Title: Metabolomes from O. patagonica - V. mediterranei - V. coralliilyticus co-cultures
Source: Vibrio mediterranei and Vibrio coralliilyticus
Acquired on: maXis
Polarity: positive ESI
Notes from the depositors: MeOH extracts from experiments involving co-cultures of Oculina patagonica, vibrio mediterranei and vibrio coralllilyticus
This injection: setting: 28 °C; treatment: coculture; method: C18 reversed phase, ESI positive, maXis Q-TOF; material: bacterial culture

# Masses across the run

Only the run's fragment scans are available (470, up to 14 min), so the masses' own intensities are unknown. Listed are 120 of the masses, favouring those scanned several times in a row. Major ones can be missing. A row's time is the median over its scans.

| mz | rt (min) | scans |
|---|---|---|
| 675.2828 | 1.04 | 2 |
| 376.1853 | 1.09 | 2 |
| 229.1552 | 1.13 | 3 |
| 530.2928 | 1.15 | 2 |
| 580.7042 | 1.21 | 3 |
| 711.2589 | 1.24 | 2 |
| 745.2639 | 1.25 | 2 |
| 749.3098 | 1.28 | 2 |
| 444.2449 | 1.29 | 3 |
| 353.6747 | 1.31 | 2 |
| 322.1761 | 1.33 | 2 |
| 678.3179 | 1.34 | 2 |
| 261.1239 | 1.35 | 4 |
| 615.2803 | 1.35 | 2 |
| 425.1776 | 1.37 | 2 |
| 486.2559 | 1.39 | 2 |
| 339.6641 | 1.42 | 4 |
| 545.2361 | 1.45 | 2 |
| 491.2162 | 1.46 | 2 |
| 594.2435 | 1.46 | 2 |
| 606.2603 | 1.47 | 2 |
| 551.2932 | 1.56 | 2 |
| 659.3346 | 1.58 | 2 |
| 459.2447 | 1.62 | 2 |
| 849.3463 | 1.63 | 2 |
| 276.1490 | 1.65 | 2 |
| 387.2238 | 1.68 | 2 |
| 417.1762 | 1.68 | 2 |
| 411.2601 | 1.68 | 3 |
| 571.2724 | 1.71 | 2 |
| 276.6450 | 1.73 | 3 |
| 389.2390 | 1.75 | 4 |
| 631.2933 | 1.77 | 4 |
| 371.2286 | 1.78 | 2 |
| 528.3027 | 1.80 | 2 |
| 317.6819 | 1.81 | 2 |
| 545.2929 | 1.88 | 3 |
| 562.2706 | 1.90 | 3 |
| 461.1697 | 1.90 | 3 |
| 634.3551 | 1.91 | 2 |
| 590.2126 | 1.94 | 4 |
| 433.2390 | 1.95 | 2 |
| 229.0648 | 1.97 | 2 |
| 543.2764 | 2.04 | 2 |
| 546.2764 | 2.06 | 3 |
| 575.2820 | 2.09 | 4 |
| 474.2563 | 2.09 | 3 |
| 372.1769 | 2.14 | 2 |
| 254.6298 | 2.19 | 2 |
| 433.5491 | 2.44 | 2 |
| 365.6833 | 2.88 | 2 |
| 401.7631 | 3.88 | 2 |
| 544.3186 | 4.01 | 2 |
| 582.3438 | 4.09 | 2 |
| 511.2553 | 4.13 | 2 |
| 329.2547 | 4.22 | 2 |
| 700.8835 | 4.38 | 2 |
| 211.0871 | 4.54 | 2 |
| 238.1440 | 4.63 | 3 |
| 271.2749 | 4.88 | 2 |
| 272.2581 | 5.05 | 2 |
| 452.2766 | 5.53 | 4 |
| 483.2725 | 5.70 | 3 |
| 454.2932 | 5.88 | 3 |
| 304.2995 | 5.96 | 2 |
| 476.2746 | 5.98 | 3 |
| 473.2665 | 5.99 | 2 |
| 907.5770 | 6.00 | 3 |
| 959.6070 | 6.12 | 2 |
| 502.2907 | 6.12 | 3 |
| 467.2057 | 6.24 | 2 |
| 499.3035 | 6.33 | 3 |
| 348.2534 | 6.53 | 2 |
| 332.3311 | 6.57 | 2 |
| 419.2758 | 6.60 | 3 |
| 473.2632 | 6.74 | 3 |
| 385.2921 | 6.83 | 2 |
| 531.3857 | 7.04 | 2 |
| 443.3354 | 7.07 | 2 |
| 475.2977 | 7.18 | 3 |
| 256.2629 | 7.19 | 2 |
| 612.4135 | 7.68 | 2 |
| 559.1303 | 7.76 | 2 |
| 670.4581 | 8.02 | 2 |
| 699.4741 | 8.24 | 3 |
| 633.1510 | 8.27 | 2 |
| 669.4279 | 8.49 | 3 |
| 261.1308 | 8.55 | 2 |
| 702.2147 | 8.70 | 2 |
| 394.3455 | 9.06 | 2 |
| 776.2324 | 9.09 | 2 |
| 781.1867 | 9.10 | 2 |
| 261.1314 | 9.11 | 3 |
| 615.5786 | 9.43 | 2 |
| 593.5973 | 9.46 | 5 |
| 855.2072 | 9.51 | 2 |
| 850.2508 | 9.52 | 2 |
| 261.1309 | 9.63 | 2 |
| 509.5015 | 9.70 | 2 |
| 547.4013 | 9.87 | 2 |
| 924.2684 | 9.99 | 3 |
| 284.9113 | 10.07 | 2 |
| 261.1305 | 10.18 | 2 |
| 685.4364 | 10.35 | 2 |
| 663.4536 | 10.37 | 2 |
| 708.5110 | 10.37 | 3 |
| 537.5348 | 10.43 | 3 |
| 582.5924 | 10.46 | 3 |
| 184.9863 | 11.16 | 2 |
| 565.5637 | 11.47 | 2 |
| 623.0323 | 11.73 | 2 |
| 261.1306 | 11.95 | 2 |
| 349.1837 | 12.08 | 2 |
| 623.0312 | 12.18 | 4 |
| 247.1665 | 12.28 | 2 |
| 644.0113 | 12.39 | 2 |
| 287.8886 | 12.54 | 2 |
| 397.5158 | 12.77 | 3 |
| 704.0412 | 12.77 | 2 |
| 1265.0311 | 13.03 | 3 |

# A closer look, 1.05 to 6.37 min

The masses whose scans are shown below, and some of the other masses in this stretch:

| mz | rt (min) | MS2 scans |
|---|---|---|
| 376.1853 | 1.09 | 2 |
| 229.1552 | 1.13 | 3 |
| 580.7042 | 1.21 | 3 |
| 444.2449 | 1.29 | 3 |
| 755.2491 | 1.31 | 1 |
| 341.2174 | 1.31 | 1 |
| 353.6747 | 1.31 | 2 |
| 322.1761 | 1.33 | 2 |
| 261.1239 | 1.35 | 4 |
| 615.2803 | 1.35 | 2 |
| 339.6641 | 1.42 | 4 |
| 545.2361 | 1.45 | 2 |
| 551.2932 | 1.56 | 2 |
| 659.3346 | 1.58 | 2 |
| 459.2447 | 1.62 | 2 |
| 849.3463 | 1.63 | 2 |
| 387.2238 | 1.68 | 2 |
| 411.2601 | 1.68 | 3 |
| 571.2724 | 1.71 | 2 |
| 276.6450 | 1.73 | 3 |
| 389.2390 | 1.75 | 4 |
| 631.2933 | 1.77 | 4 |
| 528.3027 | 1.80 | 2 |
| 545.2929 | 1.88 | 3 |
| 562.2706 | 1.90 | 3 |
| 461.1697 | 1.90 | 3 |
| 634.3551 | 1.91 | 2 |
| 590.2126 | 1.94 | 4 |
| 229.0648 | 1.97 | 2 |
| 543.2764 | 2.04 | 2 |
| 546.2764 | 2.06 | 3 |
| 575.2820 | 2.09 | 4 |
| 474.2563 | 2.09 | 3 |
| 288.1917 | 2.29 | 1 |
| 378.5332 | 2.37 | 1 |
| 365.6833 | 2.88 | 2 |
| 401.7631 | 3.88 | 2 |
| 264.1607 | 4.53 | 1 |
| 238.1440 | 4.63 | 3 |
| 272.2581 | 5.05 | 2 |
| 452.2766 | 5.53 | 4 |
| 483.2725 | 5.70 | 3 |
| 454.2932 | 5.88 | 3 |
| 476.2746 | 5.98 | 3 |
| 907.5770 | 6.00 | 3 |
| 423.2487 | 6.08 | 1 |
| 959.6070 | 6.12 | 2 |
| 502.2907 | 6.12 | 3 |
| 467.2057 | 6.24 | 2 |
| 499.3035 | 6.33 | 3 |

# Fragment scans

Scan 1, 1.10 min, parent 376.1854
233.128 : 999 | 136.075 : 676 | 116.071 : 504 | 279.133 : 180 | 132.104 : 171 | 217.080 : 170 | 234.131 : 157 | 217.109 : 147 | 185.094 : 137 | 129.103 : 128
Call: Likely formula C19H25N3O5 ([M+H]+, ion C19H26N3O5+).
Peaks: 116.071 C5H10NO2+; 129.103 C6H13N2O+; 136.075 C8H10NO+; 185.094 C8H13N2O3+ loss of C11H13NO2; 233.128 C13H17N2O2+ loss of C6H9NO3; 279.133 C14H19N2O4+ loss of C5H7NO
Candidates for C19H25N3O5 [M+H]+, with the chance of each: Pro-Tyr-Pro, O=C(NC(Cc1ccc(O)cc1)C(=O)N1CCCC1C(=O)O)C1CCCN1, p=0.21; Tyr-Pro-Pro, NC(Cc1ccc(O)cc1)C(=O)N1CCCC1C(=O)N1CCCC1C(=O)O, p=0.11; NC(Cc1ccc(OC(=O)C2CCCN2)cc1)C(=O)OC(=O)C1CCCN1, p=0.04; other, p=0.64

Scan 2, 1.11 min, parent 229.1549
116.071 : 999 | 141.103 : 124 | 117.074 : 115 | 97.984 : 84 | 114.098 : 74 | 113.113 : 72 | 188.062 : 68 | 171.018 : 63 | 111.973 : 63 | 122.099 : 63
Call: Ion formula probably C11H21N2O3+.
Peaks: 116.071 C5H10NO2+ loss of C6H11NO; 141.103 C7H13N2O+ loss of C4H8O2

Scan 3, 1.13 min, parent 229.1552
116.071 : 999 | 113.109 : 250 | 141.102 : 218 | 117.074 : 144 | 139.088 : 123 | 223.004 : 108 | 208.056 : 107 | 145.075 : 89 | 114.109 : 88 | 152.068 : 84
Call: Likely formula C11H20N2O3 ([M+H]+, ion C11H21N2O3+).
Peaks: 113.109 C6H13N2+ loss of C5H8O3; 116.071 C5H10NO2+ loss of C6H11NO; 139.088 C7H11N2O+ loss of C4H10O2; 141.102 C7H13N2O+ loss of C4H8O2

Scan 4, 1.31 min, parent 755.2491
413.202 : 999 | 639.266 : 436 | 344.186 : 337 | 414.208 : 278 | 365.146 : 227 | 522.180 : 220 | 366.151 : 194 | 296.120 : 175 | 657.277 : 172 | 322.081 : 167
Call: Neutral losses: H3PO4 to 657.277. No confident formula. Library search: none.

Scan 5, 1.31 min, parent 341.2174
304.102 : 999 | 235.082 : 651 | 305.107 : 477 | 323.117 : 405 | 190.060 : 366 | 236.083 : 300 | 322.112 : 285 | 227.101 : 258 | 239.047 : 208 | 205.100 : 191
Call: No confident formula. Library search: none.

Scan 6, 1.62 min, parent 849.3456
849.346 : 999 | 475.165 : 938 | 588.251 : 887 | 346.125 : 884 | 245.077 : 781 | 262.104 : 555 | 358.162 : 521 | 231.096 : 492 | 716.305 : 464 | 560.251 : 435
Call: Ion formula probably C33H53N8O18+.

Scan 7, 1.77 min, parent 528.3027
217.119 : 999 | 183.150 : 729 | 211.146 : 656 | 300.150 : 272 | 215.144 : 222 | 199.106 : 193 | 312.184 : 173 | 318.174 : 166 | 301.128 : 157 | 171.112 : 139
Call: Likely formula C24H41N5O8 ([M+H]+, ion C24H42N5O8+). A better scan would help confirm this.
Peaks: 171.112 C8H15N2O2+; 183.150 C10H19N2O+; 215.144 C15H19O+; 217.119 C9H17N2O4+; 300.150 C8H22N5O7+; 301.128 C14H21O7+

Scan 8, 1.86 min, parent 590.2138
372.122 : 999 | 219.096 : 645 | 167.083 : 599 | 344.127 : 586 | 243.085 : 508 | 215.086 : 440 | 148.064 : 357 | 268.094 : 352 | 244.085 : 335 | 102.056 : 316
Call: Likely formula C23H35N5O11S ([M+H]+, ion C23H36N5O11S+). A better scan would help confirm this.
Peaks: 102.056 C4H8NO2+; 268.094 C11H14N3O5+
Candidates for C23H35N5O11S [M+H]+, with the chance of each: CSCCC(NC(=O)C1CCC(=O)N1)C(=O)NC(CCC(=O)O)C(=O)NC(C)C(=O)NC(CCC(=O)O)C(=O)O (in silico), p=0.18; other, p=0.82

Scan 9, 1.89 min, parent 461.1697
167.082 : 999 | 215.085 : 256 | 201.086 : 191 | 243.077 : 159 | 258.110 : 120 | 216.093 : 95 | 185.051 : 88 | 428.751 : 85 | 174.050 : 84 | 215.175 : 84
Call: Ion formula probably C18H29N4O8S+. A better scan would help confirm this.
Peaks: 167.082 C8H11N2O2+; 201.086 C8H13N2O4+; 215.175 C11H23N2O2+

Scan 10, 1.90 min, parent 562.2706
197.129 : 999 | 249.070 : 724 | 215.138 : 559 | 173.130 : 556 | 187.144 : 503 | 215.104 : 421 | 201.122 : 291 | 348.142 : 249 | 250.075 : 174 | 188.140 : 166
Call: Likely formula C23H39N5O11 ([M+H]+, ion C23H40N5O11+). A better scan would help confirm this.
Peaks: 173.130 C8H17N2O2+; 187.144 C9H19N2O2+; 188.140 C8H18N3O2+; 197.129 C10H17N2O2+; 215.104 C9H15N2O4+; 215.138 C10H19N2O3+; 348.142 C13H22N3O8+

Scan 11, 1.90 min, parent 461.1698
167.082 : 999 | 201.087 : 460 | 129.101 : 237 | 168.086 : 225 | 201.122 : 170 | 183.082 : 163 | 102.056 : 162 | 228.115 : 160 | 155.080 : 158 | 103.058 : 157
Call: Ion formula probably C18H29N4O8S+. A better scan would help confirm this.
Peaks: 102.056 C4H8NO2+; 103.058 C5H11S+; 167.082 C8H11N2O2+; 183.082 C13H11O+; 201.087 C8H13N2O4+; 228.115 C13H14N3O+

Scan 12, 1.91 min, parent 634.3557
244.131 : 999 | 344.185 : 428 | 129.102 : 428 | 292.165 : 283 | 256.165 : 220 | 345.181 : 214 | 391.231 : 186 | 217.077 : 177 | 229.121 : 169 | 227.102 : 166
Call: No confident formula. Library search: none.

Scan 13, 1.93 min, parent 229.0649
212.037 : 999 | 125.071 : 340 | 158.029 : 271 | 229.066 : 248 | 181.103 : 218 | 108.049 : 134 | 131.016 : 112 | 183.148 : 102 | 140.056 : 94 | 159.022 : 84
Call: Likely formula C9H12N2O3S ([M+H]+, ion C9H13N2O3S+). A better scan would help confirm this.
Peaks: 108.049 C3H10NOS+ loss of C6H3NO2; 125.071 C6H9N2O+ loss of C3H4O2S; 131.016 C5H7O2S+ loss of C4H6N2O; 159.022 C5H7N2O2S+ loss of C4H6O; 212.037 C9H10NO3S+ loss of NH3; 229.066 precursor

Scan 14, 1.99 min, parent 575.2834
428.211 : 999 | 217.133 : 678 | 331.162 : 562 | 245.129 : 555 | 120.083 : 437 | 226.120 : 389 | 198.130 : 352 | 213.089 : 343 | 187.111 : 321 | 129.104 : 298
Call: Tentatively NC(=O)CCC(NC(=O)C1CCCN1C(=O)C1CCCN1C(=O)C(N)Cc1ccccc1)C(=O)NC(CO)C(=O)O or a related isomer (C27H38N6O8, [M+H]+). Likely class: Polypeptides. A better scan would help confirm this.
Peaks: 213.089 C10H9N6+; 217.133 C13H17N2O+; 245.129 C14H17N2O2+; 331.162 C13H23N4O6+

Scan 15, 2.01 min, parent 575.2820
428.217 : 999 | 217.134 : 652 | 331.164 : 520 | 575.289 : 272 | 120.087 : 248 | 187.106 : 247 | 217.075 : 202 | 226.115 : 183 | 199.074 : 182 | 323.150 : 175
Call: Tentatively NC(=O)CCC(NC(=O)C1CCCN1C(=O)C1CCCN1C(=O)C(N)Cc1ccccc1)C(=O)NC(CO)C(=O)O or a related isomer (C27H38N6O8, [M+H]+). A better scan would help confirm this.
Peaks: 217.075 C15H9N2+; 217.134 C13H17N2O+; 226.115 C5H16N5O5+; 575.289 precursor

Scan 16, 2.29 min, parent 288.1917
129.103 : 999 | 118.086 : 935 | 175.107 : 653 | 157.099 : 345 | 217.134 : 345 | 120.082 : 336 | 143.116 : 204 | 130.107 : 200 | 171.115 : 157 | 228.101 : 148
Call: Ion formula probably C13H26N3O4+.
Peaks: 118.086 C5H12NO2+ loss of C8H14N2O2; 120.082 C8H10N+; 129.103 C6H13N2O+ loss of C7H13NO3; 175.107 C7H15N2O3+ loss of C6H11NO; 217.134 C13H17N2O+
Candidates for C13H25N3O4 [M+H]+, with the chance of each: Ile-Gly-Val, CCC(C)C(N)C(=O)NCC(=O)NC(C(=O)O)C(C)C, p=0.17; Gly-Ile-Val, CCC(C)C(NC(=O)CN)C(=O)NC(C(=O)O)C(C)C, p=0.11; Gly-Val-Ile, CCC(C)C(NC(=O)C(NC(=O)CN)C(C)C)C(=O)O, p=0.07; Leu-Gly-Val, CC(C)CC(N)C(=O)NCC(=O)NC(C(=O)O)C(C)C, p=0.05; Gly-Leu-Val, CC(C)CC(NC(=O)CN)C(=O)NC(C(=O)O)C(C)C, p=0.03; other, p=0.57

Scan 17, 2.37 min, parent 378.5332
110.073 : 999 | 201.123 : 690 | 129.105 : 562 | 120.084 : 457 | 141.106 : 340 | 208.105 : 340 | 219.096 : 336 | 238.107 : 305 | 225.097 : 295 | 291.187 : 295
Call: No confident formula. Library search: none.

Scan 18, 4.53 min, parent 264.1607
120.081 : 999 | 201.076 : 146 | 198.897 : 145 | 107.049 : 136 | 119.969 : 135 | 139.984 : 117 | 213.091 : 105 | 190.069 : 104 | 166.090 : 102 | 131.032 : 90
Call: Likely formula C15H21NO3 ([M+H]+, ion C15H22NO3+).
Peaks: 107.049 C7H7O+ loss of C8H15NO2; 120.081 C8H10N+ loss of C7H12O3
Candidates for C15H21NO3 [M+H]+, with the chance of each: Phe-C6:0, CCCCCC(=O)NC(Cc1ccccc1)C(=O)O, p=0.32; 2-(4-methylpentanoylamino)-3-phenylpropanoic acid, CC(C)CCC(=O)NC(Cc1ccccc1)C(=O)O, p=0.04; other, p=0.64

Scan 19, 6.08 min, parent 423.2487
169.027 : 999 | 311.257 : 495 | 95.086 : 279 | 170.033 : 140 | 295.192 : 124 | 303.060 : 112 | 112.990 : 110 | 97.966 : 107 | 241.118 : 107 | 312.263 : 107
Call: Likely formula C20H39O7P ([M+H]+, ion C20H40O7P+). Likely class: Glycerophospholipids. A better scan would help confirm this.
Peaks: 95.086 C7H11+; 169.027 C4H10O5P+; 241.118 C9H22O5P+ loss of C11H18O2; 295.192 C17H27O4+; 311.257 C19H35O3+ loss of CH5O4P
Candidates for C20H39O7P [M+H]+, with the chance of each: CCCCCCC=CCCCCCCCC(=O)OCC(O)COP(=O)(O)OC (in silico), p=0.15; other, p=0.85

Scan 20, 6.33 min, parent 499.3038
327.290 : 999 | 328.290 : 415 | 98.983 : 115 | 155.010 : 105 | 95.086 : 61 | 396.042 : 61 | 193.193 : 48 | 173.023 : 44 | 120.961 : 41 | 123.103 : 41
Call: A weak lead: LPG 17:0, C23H47O9P, [M+H]+.
Peaks: 95.086 C7H11+; 155.010 C3H8O5P+; 327.290 C20H39O3+ loss of C3H9O6P

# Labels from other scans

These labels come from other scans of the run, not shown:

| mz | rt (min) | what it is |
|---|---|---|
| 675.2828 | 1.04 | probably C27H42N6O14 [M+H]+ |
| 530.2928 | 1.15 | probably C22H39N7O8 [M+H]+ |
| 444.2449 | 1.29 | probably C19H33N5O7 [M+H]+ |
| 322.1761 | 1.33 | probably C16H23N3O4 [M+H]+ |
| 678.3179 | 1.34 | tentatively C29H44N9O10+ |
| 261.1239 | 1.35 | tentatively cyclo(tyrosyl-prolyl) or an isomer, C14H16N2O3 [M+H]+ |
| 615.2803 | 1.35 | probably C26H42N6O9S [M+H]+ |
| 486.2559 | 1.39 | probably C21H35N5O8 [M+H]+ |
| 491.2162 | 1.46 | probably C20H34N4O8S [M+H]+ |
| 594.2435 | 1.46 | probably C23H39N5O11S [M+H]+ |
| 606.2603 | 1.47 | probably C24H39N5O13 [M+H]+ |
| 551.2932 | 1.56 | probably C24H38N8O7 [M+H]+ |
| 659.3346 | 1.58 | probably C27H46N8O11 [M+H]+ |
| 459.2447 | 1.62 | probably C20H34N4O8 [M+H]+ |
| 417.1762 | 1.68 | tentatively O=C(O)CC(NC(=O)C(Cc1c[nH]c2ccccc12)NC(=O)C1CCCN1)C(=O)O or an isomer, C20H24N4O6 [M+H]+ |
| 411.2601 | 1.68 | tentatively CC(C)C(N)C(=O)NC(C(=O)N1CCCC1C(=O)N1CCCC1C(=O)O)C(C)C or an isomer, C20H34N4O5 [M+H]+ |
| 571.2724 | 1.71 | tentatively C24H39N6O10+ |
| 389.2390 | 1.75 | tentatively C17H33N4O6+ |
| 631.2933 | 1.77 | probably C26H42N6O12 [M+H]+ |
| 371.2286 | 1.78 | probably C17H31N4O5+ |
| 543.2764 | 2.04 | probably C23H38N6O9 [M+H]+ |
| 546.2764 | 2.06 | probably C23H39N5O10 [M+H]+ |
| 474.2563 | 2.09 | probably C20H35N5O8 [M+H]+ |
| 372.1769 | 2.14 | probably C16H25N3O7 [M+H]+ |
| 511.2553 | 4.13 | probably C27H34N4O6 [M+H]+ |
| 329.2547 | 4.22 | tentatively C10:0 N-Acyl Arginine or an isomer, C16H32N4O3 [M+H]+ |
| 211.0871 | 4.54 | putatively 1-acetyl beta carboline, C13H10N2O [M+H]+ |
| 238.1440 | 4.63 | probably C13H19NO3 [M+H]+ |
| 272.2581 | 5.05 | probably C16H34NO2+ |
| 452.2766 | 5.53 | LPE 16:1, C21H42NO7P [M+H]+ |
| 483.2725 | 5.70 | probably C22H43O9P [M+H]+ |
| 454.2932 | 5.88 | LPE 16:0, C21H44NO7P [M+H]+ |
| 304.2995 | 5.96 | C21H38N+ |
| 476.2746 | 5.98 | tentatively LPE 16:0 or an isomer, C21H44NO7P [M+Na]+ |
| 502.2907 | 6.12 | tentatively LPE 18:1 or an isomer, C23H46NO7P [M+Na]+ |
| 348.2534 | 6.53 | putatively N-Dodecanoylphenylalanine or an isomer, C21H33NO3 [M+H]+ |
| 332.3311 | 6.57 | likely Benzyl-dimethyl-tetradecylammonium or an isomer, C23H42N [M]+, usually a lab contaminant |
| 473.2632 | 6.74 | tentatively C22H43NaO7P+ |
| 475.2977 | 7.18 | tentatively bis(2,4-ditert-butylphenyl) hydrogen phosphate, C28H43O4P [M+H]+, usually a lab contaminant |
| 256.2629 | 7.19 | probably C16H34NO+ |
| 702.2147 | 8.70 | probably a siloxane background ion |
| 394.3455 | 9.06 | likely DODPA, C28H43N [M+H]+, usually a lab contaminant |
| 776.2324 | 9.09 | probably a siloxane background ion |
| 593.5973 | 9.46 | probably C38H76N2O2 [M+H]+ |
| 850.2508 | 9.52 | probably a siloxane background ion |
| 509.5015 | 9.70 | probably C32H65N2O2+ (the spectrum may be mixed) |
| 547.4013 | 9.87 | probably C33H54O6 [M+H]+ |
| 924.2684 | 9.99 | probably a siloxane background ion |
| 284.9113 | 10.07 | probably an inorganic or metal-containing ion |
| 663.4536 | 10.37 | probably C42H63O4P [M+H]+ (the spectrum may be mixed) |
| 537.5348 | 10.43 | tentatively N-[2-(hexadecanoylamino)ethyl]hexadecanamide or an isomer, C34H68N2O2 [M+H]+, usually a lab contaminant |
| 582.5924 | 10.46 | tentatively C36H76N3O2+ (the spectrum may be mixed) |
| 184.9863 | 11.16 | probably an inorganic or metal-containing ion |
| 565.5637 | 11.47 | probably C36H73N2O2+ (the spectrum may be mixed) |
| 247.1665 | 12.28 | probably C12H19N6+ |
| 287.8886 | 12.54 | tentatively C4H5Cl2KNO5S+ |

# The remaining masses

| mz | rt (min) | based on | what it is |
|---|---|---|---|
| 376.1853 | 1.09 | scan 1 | probably C19H25N3O5 [M+H]+ |
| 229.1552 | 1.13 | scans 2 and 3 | probably C11H20N2O3 [M+H]+ |
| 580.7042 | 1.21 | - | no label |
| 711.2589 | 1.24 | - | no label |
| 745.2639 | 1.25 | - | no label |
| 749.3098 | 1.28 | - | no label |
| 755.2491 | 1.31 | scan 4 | no label |
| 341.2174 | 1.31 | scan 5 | no label |
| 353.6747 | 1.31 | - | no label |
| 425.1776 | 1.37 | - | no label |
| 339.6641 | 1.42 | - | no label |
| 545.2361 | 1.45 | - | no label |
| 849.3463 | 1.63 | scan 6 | tentatively C33H53N8O18+ |
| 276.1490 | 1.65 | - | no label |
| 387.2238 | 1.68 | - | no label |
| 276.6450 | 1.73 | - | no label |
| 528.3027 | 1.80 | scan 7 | probably C24H41N5O8 [M+H]+ |
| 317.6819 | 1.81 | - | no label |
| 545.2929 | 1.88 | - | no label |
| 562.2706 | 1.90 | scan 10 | probably C23H39N5O11 [M+H]+ |
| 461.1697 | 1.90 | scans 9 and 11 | tentatively C18H29N4O8S+ |
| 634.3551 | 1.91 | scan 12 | no label |
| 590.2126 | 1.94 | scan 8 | probably C23H35N5O11S [M+H]+ |
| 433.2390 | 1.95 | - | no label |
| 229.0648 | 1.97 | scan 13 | probably C9H12N2O3S [M+H]+ |
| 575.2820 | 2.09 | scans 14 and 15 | tentatively NC(=O)CCC(NC(=O)C1CCCN1C(=O)C1CCCN1C(=O)C(N)Cc1ccccc1)C(=O)NC(CO)C(=O)O or an isomer, C27H38N6O8 [M+H]+ |
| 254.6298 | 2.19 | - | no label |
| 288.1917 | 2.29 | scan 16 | tentatively C13H26N3O4+ |
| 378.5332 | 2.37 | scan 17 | no label |
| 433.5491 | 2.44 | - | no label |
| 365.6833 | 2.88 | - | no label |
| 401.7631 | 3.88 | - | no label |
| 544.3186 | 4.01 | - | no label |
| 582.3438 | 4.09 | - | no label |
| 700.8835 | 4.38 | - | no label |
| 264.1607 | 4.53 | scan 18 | probably C15H21NO3 [M+H]+ |
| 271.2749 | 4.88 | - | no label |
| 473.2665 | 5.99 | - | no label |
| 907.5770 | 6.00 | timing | probably [2M+H]+ of the molecule that gives 476.2746 (tentatively LPE 16:0 or an isomer) |
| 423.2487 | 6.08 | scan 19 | probably C20H39O7P [M+H]+ |
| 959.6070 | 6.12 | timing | probably [2M+H]+ of the molecule that gives 502.2907 (tentatively LPE 18:1 or an isomer) |
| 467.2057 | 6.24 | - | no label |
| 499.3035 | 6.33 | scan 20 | tentatively LPG 17:0, C23H47O9P [M+H]+ |
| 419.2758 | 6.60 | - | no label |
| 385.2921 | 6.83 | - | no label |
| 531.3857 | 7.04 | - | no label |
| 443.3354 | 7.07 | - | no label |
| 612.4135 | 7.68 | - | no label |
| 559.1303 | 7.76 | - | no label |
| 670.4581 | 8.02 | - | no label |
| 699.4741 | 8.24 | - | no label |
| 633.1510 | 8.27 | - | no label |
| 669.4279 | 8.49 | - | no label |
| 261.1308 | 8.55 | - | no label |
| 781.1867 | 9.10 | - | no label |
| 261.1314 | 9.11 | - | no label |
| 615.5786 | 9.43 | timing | probably [M+Na]+ of the molecule that gives 593.5973 (C38H76N2O2) |
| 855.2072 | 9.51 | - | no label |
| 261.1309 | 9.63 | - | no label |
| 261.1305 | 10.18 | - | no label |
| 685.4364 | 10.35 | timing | probably [M+Na]+ of the molecule that gives 663.4536 (C42H63O4P) |
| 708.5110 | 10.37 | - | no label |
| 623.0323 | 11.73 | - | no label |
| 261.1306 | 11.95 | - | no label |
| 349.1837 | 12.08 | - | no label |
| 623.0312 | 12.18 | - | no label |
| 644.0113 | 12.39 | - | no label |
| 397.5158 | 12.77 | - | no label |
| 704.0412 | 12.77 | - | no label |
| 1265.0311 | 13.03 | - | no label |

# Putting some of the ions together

- At 5.98 min, 2 masses probably come from one molecule, tentatively LPE 16:0 or an isomer (C21H44NO7P): 476.2746 [M+Na]+ and 907.5770 [2M+H]+.
- At 6.12 min, 2 masses probably come from one molecule, tentatively LPE 18:1 or an isomer (C23H46NO7P): 502.2907 [M+Na]+ and 959.6070 [2M+H]+.
- At 9.46 min, 2 masses probably come from one molecule, C38H76N2O2: 593.5973 [M+H]+ and 615.5786 [M+Na]+.
- At 10.37 min, 2 masses probably come from one molecule, C42H63O4P: 663.4536 [M+H]+ and 685.4364 [M+Na]+.